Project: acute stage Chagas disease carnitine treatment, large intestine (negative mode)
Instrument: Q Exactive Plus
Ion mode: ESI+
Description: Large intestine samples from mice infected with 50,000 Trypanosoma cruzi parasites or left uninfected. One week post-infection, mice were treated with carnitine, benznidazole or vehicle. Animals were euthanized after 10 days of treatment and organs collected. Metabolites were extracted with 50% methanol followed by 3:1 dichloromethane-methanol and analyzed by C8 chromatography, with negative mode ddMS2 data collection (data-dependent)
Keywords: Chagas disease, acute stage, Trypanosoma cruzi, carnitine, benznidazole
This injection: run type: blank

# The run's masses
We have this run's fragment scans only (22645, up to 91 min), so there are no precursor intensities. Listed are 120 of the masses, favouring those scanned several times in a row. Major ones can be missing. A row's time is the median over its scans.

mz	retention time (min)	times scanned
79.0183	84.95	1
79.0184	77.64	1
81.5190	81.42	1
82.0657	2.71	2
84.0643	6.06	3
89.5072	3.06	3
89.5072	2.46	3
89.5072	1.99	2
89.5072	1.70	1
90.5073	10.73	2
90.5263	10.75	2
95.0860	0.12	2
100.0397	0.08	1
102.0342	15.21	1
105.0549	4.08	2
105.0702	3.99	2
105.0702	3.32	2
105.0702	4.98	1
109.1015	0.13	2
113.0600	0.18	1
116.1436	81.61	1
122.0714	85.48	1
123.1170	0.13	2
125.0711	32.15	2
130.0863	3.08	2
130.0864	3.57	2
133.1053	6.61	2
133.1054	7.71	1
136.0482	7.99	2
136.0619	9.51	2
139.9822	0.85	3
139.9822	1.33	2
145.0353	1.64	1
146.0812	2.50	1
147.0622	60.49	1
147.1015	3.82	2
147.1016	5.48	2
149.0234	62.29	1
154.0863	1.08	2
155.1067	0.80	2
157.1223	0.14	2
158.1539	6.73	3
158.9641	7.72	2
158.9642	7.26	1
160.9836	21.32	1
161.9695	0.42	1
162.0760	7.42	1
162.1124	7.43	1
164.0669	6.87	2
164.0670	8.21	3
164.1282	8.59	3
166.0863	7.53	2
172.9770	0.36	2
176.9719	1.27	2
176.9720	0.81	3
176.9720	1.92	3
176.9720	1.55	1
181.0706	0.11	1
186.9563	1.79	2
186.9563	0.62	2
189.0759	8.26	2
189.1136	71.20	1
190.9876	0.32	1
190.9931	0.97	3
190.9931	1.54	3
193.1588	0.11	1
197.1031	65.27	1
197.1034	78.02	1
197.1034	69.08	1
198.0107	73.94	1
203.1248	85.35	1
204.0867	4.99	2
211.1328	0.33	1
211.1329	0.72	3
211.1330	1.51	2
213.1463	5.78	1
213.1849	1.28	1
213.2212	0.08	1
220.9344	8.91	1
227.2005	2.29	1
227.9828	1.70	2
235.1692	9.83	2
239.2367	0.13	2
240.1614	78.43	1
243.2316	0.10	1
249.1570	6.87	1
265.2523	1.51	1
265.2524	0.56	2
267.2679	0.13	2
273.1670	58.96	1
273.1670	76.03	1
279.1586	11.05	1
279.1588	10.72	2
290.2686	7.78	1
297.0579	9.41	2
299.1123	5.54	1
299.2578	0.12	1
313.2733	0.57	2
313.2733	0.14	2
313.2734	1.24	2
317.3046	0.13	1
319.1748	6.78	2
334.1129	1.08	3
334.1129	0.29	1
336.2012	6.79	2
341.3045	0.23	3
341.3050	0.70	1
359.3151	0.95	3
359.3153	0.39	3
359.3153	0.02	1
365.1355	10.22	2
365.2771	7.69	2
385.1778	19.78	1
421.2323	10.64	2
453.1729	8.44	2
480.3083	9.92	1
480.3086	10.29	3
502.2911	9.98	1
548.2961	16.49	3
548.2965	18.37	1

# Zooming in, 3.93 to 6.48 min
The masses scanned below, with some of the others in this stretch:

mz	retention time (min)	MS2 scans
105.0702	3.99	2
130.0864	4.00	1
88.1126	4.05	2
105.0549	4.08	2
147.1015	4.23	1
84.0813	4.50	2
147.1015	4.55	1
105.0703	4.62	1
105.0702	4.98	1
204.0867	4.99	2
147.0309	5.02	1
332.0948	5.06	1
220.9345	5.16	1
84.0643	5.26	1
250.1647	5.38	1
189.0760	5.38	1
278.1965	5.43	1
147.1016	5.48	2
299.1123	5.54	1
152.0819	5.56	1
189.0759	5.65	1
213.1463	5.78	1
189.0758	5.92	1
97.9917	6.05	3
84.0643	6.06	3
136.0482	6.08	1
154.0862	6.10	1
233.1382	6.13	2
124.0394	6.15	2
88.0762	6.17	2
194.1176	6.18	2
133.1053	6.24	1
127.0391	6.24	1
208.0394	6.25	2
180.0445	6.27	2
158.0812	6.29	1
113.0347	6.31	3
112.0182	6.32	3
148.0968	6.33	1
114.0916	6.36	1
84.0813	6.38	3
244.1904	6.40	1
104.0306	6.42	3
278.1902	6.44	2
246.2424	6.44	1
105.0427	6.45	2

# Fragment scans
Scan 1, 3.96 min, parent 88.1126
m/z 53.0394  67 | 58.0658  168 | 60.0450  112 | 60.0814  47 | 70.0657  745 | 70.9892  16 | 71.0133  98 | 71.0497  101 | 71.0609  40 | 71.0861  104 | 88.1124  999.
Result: Likely formula C5H13N ([M+H]+, ion C5H14N+).

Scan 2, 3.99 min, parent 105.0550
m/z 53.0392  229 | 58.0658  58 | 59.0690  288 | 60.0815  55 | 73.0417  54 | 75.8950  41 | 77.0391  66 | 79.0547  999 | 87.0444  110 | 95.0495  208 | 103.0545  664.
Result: Tentative composition C4H9O3+.

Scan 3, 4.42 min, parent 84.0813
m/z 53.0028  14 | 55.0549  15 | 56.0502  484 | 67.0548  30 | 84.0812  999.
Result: Composition C5H10N+; not identified further.
Fragment ions:
- 56.0502: C3H6N+ (loss of C2H4)
- 67.0548: C5H7+ (loss of NH3)
- 84.0812: C5H10N+ precursor
Chance of each structure for C5H9N [M+H]+:
- 0.16 Pentanenitrile, CCCCC#N
- 0.04 2-methyl-3-methylideneazetidine, C=C1CNC1C
- 0.80 other

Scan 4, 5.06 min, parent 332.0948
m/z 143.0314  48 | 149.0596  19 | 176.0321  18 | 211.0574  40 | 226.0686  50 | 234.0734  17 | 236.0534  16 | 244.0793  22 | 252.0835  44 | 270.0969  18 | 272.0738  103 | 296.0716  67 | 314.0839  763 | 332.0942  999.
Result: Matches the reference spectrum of N-acetylneuraminate. Formula C11H19NO9, ion [M+Na]+, structure CC(=O)NC1C(O)CC(O)(C(=O)O)OC1C(O)C(O)CO. Class: Organooxygen compounds.
Fragment ions:
- 143.0314: C4H8NaO4+
- 211.0574: C8H12NaO5+
- 226.0686: C8H13NNaO5+
- 244.0793: C8H15NNaO6+ (loss of C3H4O3)
- 252.0835: C10H15NNaO5+ (loss of CH4O4)
- 272.0738: C9H15NNaO7+ (loss of C2H4O2)
- 314.0839: C11H17NNaO8+ (loss of H2O)
- 332.0942: C11H19NNaO9+ precursor

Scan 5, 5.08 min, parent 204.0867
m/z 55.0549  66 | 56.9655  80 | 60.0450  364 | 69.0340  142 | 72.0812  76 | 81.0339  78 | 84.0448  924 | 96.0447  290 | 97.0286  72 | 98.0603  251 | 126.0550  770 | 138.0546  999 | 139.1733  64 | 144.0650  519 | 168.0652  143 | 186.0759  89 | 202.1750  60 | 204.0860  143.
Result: Putatively N-acetylglucosamine (C8H15NO6, [M+H-H2O]+): CC(O)=NC1C(O)OC(CO)C(O)C1O The spectrum does not separate it from N-Acetyl-D-Mannosamine (CC(=O)NC(C=O)C(O)C(O)C(O)CO). Compound class: Organic oxygen compounds > Organooxygen compounds.
Fragment ions:
- 60.0450: C2H6NO+
- 69.0340: C4H5O+
- 81.0339: C5H5O+
- 84.0448: C4H6NO+
- 96.0447: C5H6NO+
- 97.0286: C5H5O2+
- 98.0603: C5H8NO+
- 126.0550: C6H8NO2+ (loss of C2H6O3)
- 138.0546: C7H8NO2+
- 144.0650: C6H10NO3+ (loss of C2H4O2)
- 168.0652: C8H10NO3+ (loss of 2 H2O)
- 186.0759: C8H12NO4+ (loss of H2O)
- 204.0860: C8H14NO5+ precursor

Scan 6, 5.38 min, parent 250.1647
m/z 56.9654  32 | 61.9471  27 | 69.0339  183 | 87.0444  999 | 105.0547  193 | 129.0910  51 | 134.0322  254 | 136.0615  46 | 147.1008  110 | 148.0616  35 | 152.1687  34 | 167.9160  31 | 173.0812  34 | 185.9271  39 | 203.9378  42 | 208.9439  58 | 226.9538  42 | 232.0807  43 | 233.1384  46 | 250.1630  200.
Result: Likely formula C11H20O5 ([M+NH4]+, ion C11H24NO5+).
Fragment ions:
- 69.0339: C4H5O+
- 87.0444: C4H7O2+
- 105.0547: C4H9O3+
- 129.0910: C7H13O2+
- 147.1008: C7H15O3+
- 233.1384: C11H21O5+ (loss of NH3)
- 250.1630: C11H24NO5+ precursor

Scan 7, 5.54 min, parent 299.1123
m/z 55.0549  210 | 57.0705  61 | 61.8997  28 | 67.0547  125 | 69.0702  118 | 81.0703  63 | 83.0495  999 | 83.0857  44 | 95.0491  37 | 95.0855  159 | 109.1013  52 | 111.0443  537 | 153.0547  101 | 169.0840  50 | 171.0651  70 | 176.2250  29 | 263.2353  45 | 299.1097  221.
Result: Composition C14H19O7+; not identified further.
Fragment ions:
- 55.0549: C4H7+
- 57.0705: C4H9+
- 67.0547: C5H7+
- 69.0702: C5H9+
- 81.0703: C6H9+
- 83.0495: C5H7O+
- 83.0857: C6H11+
- 95.0855: C7H11+
- 109.1013: C8H13+
- 111.0443: C6H7O2+
- 153.0547: C8H9O3+
- 171.0651: C8H11O4+
- 299.1097: C14H19O7+ precursor

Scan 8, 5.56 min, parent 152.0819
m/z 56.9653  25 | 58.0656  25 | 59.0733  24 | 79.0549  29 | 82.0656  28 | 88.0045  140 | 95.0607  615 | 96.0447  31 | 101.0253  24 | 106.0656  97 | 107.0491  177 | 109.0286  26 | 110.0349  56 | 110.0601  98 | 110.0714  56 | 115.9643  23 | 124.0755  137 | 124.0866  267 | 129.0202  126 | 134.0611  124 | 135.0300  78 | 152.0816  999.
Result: Composition C7H10N3O+; not identified further.
Fragment ions:
- 58.0656: C3H8N+ (loss of C4H2N2O)
- 79.0549: C6H7+ (loss of CH3N3O)
- 82.0656: C5H8N+ (loss of C2H2N2O)
- 95.0607: C5H7N2+ (loss of C2H3NO)
- 96.0447: C5H6NO+ (loss of C2H4N2)
- 110.0349: C4H4N3O+ (loss of C3H6)
- 110.0601: C6H8NO+ (loss of CH2N2)
- 110.0714: C5H8N3+ (loss of C2H2O)
- 124.0866: C6H10N3+ (loss of CO)
- 152.0816: C7H10N3O+ precursor

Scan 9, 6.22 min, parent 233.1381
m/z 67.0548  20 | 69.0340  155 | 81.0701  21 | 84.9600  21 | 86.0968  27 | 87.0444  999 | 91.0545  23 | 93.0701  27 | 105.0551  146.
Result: Likely formula C11H20O5 ([M+H]+, ion C11H21O5+).
Fragment ions:
- 69.0340: C4H5O+
- 87.0444: C4H7O2+
- 105.0551: C4H9O3+
Chance of each structure for C11H20O5 [M+H]+:
- 0.10 CC(O)CC(=O)OC(C)CC(=O)OC(C)C (in silico)
- 0.90 other

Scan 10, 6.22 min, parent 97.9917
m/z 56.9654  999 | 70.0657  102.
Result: Likely inorganic or metal-containing ion. This scan alone may not settle the call.

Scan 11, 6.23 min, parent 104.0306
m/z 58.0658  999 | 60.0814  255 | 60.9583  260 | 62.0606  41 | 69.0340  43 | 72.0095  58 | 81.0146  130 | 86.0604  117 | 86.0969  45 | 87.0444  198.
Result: Unknown.

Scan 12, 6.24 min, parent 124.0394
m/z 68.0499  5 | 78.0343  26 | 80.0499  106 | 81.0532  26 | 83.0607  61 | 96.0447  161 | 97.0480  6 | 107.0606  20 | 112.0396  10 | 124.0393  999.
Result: Tentatively nicotinic acid, O=C(O)c1cccnc1 or a related isomer (C6H5NO2, [M+H]+). Class: Pyridines and derivatives.
Fragment ions:
- 78.0343: C5H4N+ (loss of CH2O2)
- 80.0499: C5H6N+ (loss of CO2)
- 96.0447: C5H6NO+ (loss of CO)
- 124.0393: C6H6NO2+ precursor
Chance of each structure for C6H5NO2 [M+H]+:
- 0.43 nicotinic acid, O=C(O)c1cccnc1
- 0.57 other

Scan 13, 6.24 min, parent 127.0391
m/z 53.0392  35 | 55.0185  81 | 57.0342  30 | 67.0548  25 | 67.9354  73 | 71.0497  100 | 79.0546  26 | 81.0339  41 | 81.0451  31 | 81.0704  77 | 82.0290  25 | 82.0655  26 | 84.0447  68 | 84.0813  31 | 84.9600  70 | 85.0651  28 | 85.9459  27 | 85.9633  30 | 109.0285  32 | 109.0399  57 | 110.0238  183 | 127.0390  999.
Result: Mass differences fit H2O to 109.0285, CH2O2 to 81.0339, C2H2O3 to 53.0392. Fragments with one fitting formula: 109.0285 C6H5O2+, 82.0290 C4H4NO+, 81.0451 C4H5N2+, 81.0339 C5H5O+, 79.0546 C6H7+.

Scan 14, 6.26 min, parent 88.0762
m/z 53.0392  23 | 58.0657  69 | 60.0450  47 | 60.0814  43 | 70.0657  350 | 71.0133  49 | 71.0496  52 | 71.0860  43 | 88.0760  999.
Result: Likely formula C4H9NO ([M+H]+, ion C4H10NO+).
Fragment ions:
- 53.0392: C4H5+ (loss of H2O + NH3)
- 58.0657: C3H8N+ (loss of CH2O)
- 60.0450: C2H6NO+ (loss of C2H4)
- 60.0814: C3H10N+ (loss of CO)
- 70.0657: C4H8N+ (loss of H2O)
- 71.0496: C4H7O+ (loss of NH3)
- 88.0760: C4H10NO+ precursor
Chance of each structure for C4H9NO [M+H]+:
- 0.07 2-methylazetidin-2-ol, CC1(O)CCN1
- 0.05 3-aminobut-3-en-2-ol, C=C(N)C(C)O
- 0.03 1-imino-2-methylpropan-2-ol, CC(C)(O)C=N
- 0.85 other

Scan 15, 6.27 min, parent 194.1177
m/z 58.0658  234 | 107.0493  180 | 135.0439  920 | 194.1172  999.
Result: [M]+ of C11H16NO2; best candidate, uncertain: (4-carboxyphenyl)methyl-trimethylazanium, C[N+](C)(C)Cc1ccc(C(=O)O)cc1.
Fragment ions:
- 58.0658: C3H8N+
- 107.0493: C7H7O+ (loss of C4H9NO)
- 135.0439: C8H7O2+ (loss of C3H9N)
- 194.1172: C11H16NO2+ precursor
Chance of each structure for C11H16NO2 [M]+:
- 0.58 (4-carboxyphenyl)methyl-trimethylazanium, C[N+](C)(C)Cc1ccc(C(=O)O)cc1
- 0.06 (3-carboxyphenyl)methyl-trimethylazanium, C[N+](C)(C)Cc1cccc(C(=O)O)c1
- 0.36 other

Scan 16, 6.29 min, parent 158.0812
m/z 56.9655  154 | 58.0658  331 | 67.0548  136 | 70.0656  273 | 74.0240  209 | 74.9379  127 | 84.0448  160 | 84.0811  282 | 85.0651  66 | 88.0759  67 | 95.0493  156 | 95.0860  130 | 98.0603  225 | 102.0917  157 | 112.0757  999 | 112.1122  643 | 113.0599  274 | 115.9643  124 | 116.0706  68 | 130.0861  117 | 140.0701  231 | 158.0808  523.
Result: Composition C7H12NO3+; not identified further.
Fragment ions:
- 58.0658: C3H8N+
- 67.0548: C5H7+ (loss of C2H5NO3)
- 70.0656: C4H8N+ (loss of C3H4O3)
- 74.0240: C2H4NO2+ (loss of C5H8O)
- 84.0448: C4H6NO+ (loss of C3H6O2)
- 84.0811: C5H10N+ (loss of C2H2O3)
- 85.0651: C5H9O+ (loss of C2H3NO2)
- 88.0759: C4H10NO+ (loss of C3H2O2)
- 95.0493: C6H7O+ (loss of CH5NO2)
- 98.0603: C5H8NO+ (loss of C2H4O2)
- 102.0917: C5H12NO+ (loss of C2O2)
- 112.0757: C6H10NO+ (loss of CH2O2)
- 113.0599: C6H9O2+ (loss of CH3NO)
- 116.0706: C5H10NO2+ (loss of C2H2O)
- 130.0861: C6H12NO2+ (loss of CO)
- 140.0701: C7H10NO2+ (loss of H2O)
- 158.0808: C7H12NO3+ precursor

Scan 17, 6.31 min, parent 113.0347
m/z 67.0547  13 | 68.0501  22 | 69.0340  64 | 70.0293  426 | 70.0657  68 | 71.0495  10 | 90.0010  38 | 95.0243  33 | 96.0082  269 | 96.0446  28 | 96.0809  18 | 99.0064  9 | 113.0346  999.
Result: Tentatively Uracil, O=c1cc[nH]c(=O)[nH]1 or a related isomer (C4H4N2O2, [M+H]+). Class: Diazines.
Fragment ions:
- 70.0293: C3H4NO+ (loss of HNCO)
- 95.0243: C4H3N2O+ (loss of H2O)
- 96.0082: C4H2NO2+ (loss of NH3)
- 113.0346: C4H5N2O2+ precursor
Chance of each structure for C4H4N2O2 [M+H]+:
- 0.49 Uracil, O=c1cc[nH]c(=O)[nH]1
- 0.51 other

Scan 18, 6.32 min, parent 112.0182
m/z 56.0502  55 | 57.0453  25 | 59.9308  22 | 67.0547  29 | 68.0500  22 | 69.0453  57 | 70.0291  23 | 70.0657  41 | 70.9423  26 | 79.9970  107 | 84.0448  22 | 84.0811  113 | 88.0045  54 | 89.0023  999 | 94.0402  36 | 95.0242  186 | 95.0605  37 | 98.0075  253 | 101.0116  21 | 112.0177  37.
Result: Not annotated.

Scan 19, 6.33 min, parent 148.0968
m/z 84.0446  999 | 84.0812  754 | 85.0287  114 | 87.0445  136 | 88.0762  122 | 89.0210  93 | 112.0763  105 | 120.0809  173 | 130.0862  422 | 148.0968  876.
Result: Composition C6H14NO3+; not identified further.
Fragment ions:
- 84.0446: C4H6NO+
- 84.0812: C5H10N+ (loss of CH2O2 + H2O)
- 85.0287: C4H5O2+
- 87.0445: C4H7O2+ (loss of C2H7NO)
- 88.0762: C4H10NO+ (loss of C2H4O2)
- 112.0763: C6H10NO+ (loss of 2 H2O)
- 130.0862: C6H12NO2+ (loss of H2O)
- 148.0968: C6H14NO3+ precursor

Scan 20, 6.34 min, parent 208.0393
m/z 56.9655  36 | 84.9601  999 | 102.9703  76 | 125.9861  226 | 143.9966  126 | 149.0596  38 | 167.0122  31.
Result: Likely inorganic or metal-containing ion.

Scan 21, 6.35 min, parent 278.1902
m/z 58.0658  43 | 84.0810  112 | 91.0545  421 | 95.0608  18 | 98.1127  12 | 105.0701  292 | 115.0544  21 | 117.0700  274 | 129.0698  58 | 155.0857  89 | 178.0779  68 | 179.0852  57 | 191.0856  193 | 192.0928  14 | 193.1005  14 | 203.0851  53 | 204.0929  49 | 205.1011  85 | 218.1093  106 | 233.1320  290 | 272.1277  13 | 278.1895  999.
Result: Neutral formula C20H23N ([M+H]+); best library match Amitriptyline, SMILES CN(C)CCC=C1c2ccccc2CCc2ccccc21. Belongs to Benzenoids / Dibenzocycloheptenes.
Fragment ions:
- 58.0658: C3H8N+ dimethyliminium
- 84.0810: C5H10N+
- 91.0545: C7H7+ benzyl/tropylium
- 105.0701: C8H9+
- 115.0544: C9H7+
- 117.0700: C9H9+
- 129.0698: C10H9+
- 155.0857: C12H11+
- 178.0779: C14H10+•
- 179.0852: C14H11+ (loss of C6H13N)
- 191.0856: C15H11+ (loss of C5H13N)
- 193.1005: C15H13+ (loss of C5H11N)
- 204.0929: C16H12+•
- 205.1011: C16H13+ from *C=C1c2ccccc2CCc2ccccc21
- 218.1093: C17H14+•
- 233.1320: C18H17+ (loss of C2H7N)
- 278.1895: C20H24N+ precursor

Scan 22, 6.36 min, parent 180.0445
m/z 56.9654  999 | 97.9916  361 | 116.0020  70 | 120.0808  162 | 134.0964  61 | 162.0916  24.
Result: Likely calcium adduct ion: CaC6H10N3O+.

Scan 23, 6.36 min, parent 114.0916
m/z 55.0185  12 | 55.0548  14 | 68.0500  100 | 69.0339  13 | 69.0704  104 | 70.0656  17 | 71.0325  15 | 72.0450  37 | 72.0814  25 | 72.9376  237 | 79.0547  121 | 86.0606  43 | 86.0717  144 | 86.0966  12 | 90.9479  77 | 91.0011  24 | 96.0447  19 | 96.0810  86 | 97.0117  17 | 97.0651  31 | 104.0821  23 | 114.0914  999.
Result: [M+H]+ of C6H11NO; best candidate, uncertain: Caprolactam, OC1=NCCCCC1.
Fragment ions:
- 55.0185: C3H3O+ (loss of C3H9N)
- 55.0548: C4H7+ (loss of C2H5NO)
- 68.0500: C4H6N+ (loss of C2H6O)
- 69.0339: C4H5O+ (loss of C2H7N)
- 69.0704: C5H9+ (loss of CH3NO)
- 70.0656: C4H8N+ (loss of C2H4O)
- 72.0450: C3H6NO+ (loss of C3H6)
- 72.0814: C4H10N+ (loss of C2H2O)
- 79.0547: C6H7+ (loss of H2O + NH3)
- 86.0606: C4H8NO+ (loss of C2H4)
- 86.0966: C5H12N+ (loss of CO)
- 96.0810: C6H10N+ (loss of H2O)
- 97.0651: C6H9O+ (loss of NH3)
- 114.0914: C6H12NO+ precursor
Chance of each structure:
- 0.68 Caprolactam, OC1=NCCCCC1 as [M+H]+
- 0.04 Aminocaproic acid, NCCCCCC(=O)O as [M+H-H2O]+
- 0.28 other

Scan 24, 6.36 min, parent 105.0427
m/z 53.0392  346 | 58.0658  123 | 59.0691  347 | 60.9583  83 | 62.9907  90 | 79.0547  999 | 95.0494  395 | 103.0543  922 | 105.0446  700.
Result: Not annotated.

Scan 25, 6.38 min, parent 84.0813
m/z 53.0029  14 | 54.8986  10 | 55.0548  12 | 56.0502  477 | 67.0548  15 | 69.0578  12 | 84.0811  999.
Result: Tentative composition C5H10N+.
Fragment ions:
- 56.0502: C3H6N+ (loss of C2H4)
- 84.0811: C5H10N+ precursor
Chance of each structure for C5H9N [M+H]+:
- 0.14 Pentanenitrile, CCCCC#N
- 0.04 N-ethylcyclopropen-1-amine, CCNC1=CC1
- 0.82 other

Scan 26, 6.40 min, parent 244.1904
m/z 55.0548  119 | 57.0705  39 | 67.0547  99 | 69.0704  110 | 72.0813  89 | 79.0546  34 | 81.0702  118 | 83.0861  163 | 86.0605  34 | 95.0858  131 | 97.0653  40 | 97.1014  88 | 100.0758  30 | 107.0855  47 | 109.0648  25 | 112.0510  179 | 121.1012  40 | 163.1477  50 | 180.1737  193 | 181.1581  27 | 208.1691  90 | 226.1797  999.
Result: Likely formula C13H25NO3 ([M+H]+, ion C13H26NO3+). Class: Fatty Acyls.
Fragment ions:
- 55.0548: C4H7+
- 67.0547: C5H7+
- 69.0704: C5H9+
- 72.0813: C4H10N+
- 81.0702: C6H9+
- 83.0861: C6H11+
- 95.0858: C7H11+
- 97.1014: C7H13+
- 107.0855: C8H11+
- 121.1012: C9H13+
- 163.1477: C12H19+
- 208.1691: C13H22NO+ (loss of 2 H2O)
- 226.1797: C13H24NO2+ (loss of H2O)
Chance of each structure for C13H25NO3 [M+H]+:
- 0.21 13-amino-13-oxotridecanoic acid, NC(=O)CCCCCCCCCCCC(=O)O (in silico)
- 0.79 other

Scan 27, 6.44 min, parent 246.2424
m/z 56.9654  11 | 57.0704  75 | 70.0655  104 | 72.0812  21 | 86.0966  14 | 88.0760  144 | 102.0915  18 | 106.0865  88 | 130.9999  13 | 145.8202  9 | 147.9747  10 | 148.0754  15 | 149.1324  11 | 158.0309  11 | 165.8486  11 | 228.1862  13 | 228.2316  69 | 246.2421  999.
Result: Composition C14H32NO2+; not identified further.
Fragment ions:
- 57.0704: C4H9+
- 228.2316: C14H30NO+ (loss of H2O)
- 246.2421: C14H32NO2+ precursor

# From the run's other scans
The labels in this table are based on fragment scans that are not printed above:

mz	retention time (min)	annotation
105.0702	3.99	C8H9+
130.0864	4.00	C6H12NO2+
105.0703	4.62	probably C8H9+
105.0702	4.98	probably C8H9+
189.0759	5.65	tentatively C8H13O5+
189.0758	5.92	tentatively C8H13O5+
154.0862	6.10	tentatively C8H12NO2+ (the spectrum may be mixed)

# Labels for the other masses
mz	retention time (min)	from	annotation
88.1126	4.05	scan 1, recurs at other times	probably C5H13N [M+H]+ (perhaps background, or a peak's tail)
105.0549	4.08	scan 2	tentatively C4H9O3+
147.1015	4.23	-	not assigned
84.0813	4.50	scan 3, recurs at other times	C5H10N+ (perhaps background, or a peak's tail)
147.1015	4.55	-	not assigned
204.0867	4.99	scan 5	putatively N-acetylglucosamine or an isomer, C8H15NO6 [M+H-H2O]+
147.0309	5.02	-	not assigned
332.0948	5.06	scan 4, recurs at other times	putatively N-acetylneuraminate, C11H19NO9 [M+Na]+ (perhaps background, or a peak's tail)
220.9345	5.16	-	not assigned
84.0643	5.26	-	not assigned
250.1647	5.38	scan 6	probably C11H20O5 [M+NH4]+
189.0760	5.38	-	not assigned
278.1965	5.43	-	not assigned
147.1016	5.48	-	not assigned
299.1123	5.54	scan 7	C14H19O7+
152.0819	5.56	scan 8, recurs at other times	C7H10N3O+ (perhaps background, or a peak's tail)
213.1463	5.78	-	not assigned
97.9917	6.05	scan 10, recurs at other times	probably an inorganic or metal-containing ion (perhaps background, or a peak's tail)
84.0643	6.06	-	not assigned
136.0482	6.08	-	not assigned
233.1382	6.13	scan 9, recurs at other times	probably C11H20O5 [M+H]+ (perhaps background, or a peak's tail)
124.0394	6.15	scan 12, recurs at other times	tentatively nicotinic acid or an isomer, C6H5NO2 [M+H]+ (perhaps background, or a peak's tail)
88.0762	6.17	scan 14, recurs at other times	probably C4H9NO [M+H]+ (perhaps background, or a peak's tail)
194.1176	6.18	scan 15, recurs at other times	tentatively (4-carboxyphenyl)methyl-trimethylazanium, C11H16NO2 [M]+, usually a lab contaminant (perhaps background, or a peak's tail)
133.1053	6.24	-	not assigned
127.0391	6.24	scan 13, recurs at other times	not assigned (perhaps background, or a peak's tail)
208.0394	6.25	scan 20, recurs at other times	probably an inorganic or metal-containing ion (perhaps background, or a peak's tail)
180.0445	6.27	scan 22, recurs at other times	probably a calcium adduct ion (perhaps background, or a peak's tail)
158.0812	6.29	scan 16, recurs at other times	C7H12NO3+ (perhaps background, or a peak's tail)
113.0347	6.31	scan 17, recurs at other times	tentatively Uracil or an isomer, C4H4N2O2 [M+H]+ (perhaps background, or a peak's tail)
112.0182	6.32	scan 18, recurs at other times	not assigned (perhaps background, or a peak's tail)
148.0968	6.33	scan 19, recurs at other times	C6H14NO3+ (perhaps background, or a peak's tail)
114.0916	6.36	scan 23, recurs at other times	tentatively Caprolactam, C6H11NO [M+H]+, usually a lab contaminant (perhaps background, or a peak's tail)
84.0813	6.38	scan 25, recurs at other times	tentatively C5H10N+ (perhaps background, or a peak's tail)
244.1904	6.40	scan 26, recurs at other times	probably C13H25NO3 [M+H]+ (perhaps background, or a peak's tail)
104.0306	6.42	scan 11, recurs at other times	not assigned (perhaps background, or a peak's tail)
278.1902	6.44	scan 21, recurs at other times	putatively Amitriptyline, C20H23N [M+H]+ (perhaps background, or a peak's tail)
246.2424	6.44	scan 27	C14H32NO2+
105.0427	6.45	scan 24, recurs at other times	not assigned (perhaps background, or a peak's tail)